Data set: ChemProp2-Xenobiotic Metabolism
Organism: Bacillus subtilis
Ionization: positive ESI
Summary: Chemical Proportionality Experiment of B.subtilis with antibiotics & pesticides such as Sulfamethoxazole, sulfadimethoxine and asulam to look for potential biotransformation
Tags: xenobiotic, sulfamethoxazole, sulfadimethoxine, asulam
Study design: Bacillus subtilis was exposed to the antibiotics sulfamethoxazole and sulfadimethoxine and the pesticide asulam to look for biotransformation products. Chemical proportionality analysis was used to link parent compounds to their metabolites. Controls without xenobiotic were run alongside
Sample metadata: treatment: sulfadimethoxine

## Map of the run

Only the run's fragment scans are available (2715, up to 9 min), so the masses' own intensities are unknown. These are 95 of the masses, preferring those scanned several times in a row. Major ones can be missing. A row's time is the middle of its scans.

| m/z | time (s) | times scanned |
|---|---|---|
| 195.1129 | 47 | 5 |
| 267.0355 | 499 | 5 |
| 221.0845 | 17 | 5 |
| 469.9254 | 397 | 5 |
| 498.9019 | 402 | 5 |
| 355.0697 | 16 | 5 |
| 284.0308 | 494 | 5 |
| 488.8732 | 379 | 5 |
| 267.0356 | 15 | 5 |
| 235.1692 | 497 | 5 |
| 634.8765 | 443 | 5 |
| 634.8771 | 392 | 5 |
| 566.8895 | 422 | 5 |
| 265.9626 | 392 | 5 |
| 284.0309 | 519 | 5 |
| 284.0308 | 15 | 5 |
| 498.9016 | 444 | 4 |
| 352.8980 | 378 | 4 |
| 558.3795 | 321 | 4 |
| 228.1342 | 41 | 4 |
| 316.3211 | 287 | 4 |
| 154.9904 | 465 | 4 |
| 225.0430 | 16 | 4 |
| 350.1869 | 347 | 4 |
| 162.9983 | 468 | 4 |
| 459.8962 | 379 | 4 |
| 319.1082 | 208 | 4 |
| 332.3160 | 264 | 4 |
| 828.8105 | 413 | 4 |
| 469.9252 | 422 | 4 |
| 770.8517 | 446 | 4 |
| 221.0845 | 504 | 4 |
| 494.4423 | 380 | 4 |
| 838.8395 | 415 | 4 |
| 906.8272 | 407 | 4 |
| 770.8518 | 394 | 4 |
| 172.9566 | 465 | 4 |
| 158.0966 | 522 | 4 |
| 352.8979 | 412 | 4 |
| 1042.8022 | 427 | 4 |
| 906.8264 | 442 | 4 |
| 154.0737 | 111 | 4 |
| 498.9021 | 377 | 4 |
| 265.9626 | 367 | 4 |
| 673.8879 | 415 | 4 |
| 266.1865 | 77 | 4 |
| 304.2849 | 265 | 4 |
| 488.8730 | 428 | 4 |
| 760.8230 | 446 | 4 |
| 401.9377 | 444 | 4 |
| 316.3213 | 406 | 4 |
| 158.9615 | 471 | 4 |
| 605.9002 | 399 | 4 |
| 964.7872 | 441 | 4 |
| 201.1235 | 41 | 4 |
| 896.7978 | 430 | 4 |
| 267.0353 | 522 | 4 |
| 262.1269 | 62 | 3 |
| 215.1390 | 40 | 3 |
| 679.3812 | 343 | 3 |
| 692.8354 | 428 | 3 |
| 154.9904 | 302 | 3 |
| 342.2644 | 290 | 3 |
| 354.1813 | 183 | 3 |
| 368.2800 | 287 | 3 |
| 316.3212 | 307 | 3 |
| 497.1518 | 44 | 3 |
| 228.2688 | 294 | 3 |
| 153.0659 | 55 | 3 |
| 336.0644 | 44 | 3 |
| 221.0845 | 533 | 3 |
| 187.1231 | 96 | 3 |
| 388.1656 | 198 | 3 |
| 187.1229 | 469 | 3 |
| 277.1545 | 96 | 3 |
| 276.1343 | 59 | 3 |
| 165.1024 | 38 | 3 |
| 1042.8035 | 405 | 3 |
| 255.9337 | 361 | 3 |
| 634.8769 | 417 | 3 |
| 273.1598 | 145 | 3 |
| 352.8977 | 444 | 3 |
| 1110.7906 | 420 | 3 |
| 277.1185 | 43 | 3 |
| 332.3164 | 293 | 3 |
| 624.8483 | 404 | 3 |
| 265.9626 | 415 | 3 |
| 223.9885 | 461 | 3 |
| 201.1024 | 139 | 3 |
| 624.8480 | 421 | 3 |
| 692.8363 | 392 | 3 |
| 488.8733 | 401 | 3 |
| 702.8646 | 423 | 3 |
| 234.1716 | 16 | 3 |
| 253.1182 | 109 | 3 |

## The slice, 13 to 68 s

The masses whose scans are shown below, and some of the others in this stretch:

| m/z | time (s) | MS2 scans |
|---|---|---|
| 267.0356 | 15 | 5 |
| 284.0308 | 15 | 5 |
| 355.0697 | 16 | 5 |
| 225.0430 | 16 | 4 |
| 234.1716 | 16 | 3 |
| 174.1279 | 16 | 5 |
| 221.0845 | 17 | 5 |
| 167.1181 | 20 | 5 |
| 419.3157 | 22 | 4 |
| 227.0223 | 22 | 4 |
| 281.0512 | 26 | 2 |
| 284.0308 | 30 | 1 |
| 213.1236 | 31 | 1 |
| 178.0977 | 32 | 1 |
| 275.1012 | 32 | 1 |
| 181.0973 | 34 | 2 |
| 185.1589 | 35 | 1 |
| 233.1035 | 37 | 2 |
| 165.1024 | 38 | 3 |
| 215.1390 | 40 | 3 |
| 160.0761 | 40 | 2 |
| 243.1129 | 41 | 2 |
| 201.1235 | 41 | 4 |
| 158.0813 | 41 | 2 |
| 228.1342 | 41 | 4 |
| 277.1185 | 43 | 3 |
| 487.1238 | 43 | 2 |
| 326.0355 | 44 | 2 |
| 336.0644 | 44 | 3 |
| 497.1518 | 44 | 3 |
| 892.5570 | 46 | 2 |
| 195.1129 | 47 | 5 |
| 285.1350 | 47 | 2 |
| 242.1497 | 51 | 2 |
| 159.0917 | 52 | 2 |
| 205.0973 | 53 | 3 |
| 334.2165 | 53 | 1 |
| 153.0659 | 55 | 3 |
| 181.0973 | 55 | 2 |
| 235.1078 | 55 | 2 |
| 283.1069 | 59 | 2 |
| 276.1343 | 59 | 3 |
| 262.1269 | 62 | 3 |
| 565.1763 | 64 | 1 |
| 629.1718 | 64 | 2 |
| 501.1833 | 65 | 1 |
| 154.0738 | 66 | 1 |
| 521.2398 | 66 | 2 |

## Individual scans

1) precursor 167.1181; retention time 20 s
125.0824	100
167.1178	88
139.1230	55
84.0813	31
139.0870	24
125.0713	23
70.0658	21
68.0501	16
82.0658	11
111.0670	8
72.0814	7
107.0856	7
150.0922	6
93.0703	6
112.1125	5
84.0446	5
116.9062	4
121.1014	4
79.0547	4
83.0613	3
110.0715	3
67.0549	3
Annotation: The ion is C9H15N2O+.
Peak formulas, by exact mass:
- m/z 68.0501 C4H6N+
- m/z 70.0658 C4H8N+
- m/z 72.0814 C4H10N+
- m/z 82.0658 C5H8N+
- m/z 84.0446 C4H6NO+
- m/z 84.0813 C5H10N+
- m/z 93.0703 C7H9+
- m/z 107.0856 C8H11+
- m/z 112.1125 C7H14N+
- m/z 125.0713 C6H9N2O+
- m/z 139.0870 C7H11N2O+
- m/z 139.1230 C8H15N2+
- m/z 150.0922 C9H12NO+
- m/z 167.1178 precursor

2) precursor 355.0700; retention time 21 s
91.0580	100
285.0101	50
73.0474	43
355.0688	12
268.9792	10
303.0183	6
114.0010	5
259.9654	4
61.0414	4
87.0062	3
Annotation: Reads as siloxane background ion.

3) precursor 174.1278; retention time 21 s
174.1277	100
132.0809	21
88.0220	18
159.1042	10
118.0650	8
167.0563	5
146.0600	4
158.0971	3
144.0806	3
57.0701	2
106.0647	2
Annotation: [M+H]+ of C12H15N; best candidate, uncertain: 2,2,4-Trimethyl-1,2-dihydroquinoline, CC1=CC(C)(C)Nc2ccccc21.
Structure candidates for C12H15N [M+H]+, most likely first:
- 0.66 2,2,4-Trimethyl-1,2-dihydroquinoline, CC1=CC(C)(C)Nc2ccccc21
- 0.34 other
Peak formulas, by exact mass:
- m/z 57.0701 C4H9+
- m/z 106.0647 C7H8N+
- m/z 118.0650 C8H8N+
- m/z 132.0809 C9H10N+
- m/z 144.0806 C10H10N+
- m/z 158.0971 C11H12N+
- m/z 159.1042 C11H13N+•
- m/z 174.1277 precursor

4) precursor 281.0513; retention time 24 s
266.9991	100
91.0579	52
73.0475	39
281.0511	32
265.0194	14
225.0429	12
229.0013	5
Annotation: Reads as siloxane background ion.

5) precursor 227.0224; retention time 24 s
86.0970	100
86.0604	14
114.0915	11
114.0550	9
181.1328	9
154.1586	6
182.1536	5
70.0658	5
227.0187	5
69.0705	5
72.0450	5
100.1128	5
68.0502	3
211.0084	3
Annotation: Not annotated.

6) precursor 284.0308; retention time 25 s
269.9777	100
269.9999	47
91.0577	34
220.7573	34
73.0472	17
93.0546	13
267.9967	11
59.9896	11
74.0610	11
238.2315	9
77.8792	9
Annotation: Reads as inorganic or metal-containing ion. A better scan would help confirm this.

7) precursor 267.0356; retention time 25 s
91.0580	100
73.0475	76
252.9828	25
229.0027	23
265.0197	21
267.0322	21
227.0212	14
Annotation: Likely iron adduct ion: FeC8H19O4S+. A better scan would help confirm this.

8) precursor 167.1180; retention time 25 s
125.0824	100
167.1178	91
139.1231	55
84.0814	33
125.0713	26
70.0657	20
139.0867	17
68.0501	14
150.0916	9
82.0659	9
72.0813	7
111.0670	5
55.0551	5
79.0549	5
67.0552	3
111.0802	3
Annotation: The ion is C9H15N2O+.
Peak formulas, by exact mass:
- m/z 55.0551 C4H7+
- m/z 68.0501 C4H6N+
- m/z 70.0657 C4H8N+
- m/z 72.0813 C4H10N+
- m/z 79.0549 C6H7+
- m/z 82.0659 C5H8N+
- m/z 84.0814 C5H10N+
- m/z 125.0713 C6H9N2O+
- m/z 139.0867 C7H11N2O+
- m/z 139.1231 C8H15N2+
- m/z 150.0916 C9H12NO+
- m/z 167.1178 precursor

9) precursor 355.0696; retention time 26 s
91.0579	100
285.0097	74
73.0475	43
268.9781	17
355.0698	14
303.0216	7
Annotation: Reads as siloxane background ion.

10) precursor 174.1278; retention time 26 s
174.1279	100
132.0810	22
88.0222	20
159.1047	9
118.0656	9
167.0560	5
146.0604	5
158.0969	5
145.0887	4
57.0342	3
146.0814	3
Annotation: [M+H]+ of C12H15N; best candidate, uncertain: 2,2,4-Trimethyl-1,2-dihydroquinoline, CC1=CC(C)(C)Nc2ccccc21.
Structure candidates for C12H15N [M+H]+, most likely first:
- 0.67 2,2,4-Trimethyl-1,2-dihydroquinoline, CC1=CC(C)(C)Nc2ccccc21
- 0.33 other
Peak formulas, by exact mass:
- m/z 118.0656 C8H8N+
- m/z 132.0810 C9H10N+
- m/z 145.0887 C10H11N+•
- m/z 158.0969 C11H12N+
- m/z 159.1047 C11H13N+•
- m/z 174.1279 precursor

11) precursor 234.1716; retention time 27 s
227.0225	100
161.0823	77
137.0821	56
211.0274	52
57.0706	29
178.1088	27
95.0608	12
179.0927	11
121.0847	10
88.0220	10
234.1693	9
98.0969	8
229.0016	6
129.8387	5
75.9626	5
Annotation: Tentative composition C12H20N5+. The call may need more than this one scan.
Peak formulas, by exact mass:
- m/z 57.0706 C4H9+
- m/z 95.0608 C5H7N2+
- m/z 98.0969 C6H12N+
- m/z 137.0821 C6H9N4+
- m/z 161.0823 C8H9N4+
- m/z 178.1088 C8H12N5+
- m/z 234.1693 precursor

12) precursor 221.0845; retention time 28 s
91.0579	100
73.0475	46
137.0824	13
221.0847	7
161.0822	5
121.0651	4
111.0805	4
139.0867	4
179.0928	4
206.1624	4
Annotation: Reads as metal adduct ion.

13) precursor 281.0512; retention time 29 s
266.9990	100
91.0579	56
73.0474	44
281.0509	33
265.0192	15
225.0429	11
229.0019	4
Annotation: Reads as siloxane background ion.

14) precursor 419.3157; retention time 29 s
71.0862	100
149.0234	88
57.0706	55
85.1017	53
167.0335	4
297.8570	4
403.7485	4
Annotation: Likely formula C26H42O4 ([M+H]+, ion C26H43O4+). Likely class: Benzene and substituted derivatives.
Peak formulas, by exact mass:
- m/z 57.0706 C4H9+
- m/z 71.0862 C5H11+
- m/z 85.1017 C6H13+
- m/z 149.0234 C8H5O3+
- m/z 167.0335 C8H7O4+

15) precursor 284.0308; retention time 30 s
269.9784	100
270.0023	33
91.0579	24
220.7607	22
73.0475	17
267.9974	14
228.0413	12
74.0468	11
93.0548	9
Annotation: Reads as inorganic or metal-containing ion. A better scan would help confirm this.

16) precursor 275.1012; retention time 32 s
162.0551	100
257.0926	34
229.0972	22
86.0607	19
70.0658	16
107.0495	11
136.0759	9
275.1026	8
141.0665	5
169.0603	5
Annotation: Precursor loses CH2O2 to 229.0972. Fragments with one fitting formula: 141.0665 C6H9N2O2+, 136.0759 C8H10NO+, 107.0495 C7H7O+, 86.0607 C4H8NO+.

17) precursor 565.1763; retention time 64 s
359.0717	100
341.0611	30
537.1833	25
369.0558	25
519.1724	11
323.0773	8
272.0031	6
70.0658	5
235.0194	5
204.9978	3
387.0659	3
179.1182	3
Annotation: Precursor loses CO to 537.1833, CH2O2 to 519.1724.

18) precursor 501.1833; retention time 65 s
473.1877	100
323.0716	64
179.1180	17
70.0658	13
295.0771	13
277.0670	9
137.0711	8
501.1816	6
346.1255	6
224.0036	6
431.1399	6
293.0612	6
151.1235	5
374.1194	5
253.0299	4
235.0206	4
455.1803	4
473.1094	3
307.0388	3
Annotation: Formula candidates: C29H26FN2O5+ 0.09. Fragments with one fitting formula: 151.1235 C9H15N2+, 137.0711 C7H9N2O+, 70.0658 C4H8N+.

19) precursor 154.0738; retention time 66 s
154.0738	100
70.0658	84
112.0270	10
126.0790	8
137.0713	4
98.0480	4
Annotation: Precursor loses C3H6 to 112.0270. Fragments with one fitting formula: 137.0713 C7H9N2O+.

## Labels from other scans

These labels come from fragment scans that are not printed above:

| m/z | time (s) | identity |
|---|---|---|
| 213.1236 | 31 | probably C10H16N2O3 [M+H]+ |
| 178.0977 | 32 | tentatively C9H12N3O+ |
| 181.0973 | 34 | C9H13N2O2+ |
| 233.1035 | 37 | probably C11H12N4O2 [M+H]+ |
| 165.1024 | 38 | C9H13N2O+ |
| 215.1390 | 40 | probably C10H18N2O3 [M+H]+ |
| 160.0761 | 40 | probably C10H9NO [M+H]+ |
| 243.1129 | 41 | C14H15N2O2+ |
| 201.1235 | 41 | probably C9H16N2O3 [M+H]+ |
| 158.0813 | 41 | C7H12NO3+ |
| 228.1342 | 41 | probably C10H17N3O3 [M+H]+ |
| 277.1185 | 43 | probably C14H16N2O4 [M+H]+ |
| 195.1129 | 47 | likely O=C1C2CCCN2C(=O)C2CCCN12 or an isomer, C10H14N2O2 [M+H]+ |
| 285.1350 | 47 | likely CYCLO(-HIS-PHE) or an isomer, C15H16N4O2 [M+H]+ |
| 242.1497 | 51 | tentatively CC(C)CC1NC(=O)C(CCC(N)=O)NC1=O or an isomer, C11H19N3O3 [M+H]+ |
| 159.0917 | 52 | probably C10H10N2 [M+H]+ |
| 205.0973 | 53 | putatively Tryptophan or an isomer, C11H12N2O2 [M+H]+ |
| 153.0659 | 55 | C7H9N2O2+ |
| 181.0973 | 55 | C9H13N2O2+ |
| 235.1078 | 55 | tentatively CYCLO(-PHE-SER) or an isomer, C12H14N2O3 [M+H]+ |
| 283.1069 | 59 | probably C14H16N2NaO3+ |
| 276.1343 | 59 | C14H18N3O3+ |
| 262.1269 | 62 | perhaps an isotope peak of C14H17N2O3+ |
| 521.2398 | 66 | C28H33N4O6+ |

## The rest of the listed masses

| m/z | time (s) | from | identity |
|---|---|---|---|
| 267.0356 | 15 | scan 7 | probably an iron adduct ion |
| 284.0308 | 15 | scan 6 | probably an inorganic or metal-containing ion |
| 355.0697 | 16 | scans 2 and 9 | probably a siloxane background ion |
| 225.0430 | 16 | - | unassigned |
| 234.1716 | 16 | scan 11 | tentatively C12H20N5+ |
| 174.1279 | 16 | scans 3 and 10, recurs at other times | tentatively 2,2,4-Trimethyl-1,2-dihydroquinoline, C12H15N [M+H]+, usually a lab contaminant (perhaps background, or a peak's tail) |
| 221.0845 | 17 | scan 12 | probably a metal adduct ion |
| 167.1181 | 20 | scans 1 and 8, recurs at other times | C9H15N2O+ (perhaps background, or a peak's tail) |
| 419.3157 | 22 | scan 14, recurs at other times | probably C26H42O4 [M+H]+ (perhaps background, or a peak's tail) |
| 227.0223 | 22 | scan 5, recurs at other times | unassigned (perhaps background, or a peak's tail) |
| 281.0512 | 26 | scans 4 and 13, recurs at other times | probably a siloxane background ion (perhaps background, or a peak's tail) |
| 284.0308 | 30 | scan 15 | probably an inorganic or metal-containing ion |
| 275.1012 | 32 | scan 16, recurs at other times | unassigned (perhaps background, or a peak's tail) |
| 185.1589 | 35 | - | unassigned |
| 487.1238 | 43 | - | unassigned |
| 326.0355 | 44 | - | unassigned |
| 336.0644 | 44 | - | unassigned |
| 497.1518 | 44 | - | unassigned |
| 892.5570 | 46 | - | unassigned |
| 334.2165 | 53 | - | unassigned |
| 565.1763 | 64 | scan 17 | unassigned |
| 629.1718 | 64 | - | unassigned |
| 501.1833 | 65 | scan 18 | unassigned |
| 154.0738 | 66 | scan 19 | unassigned |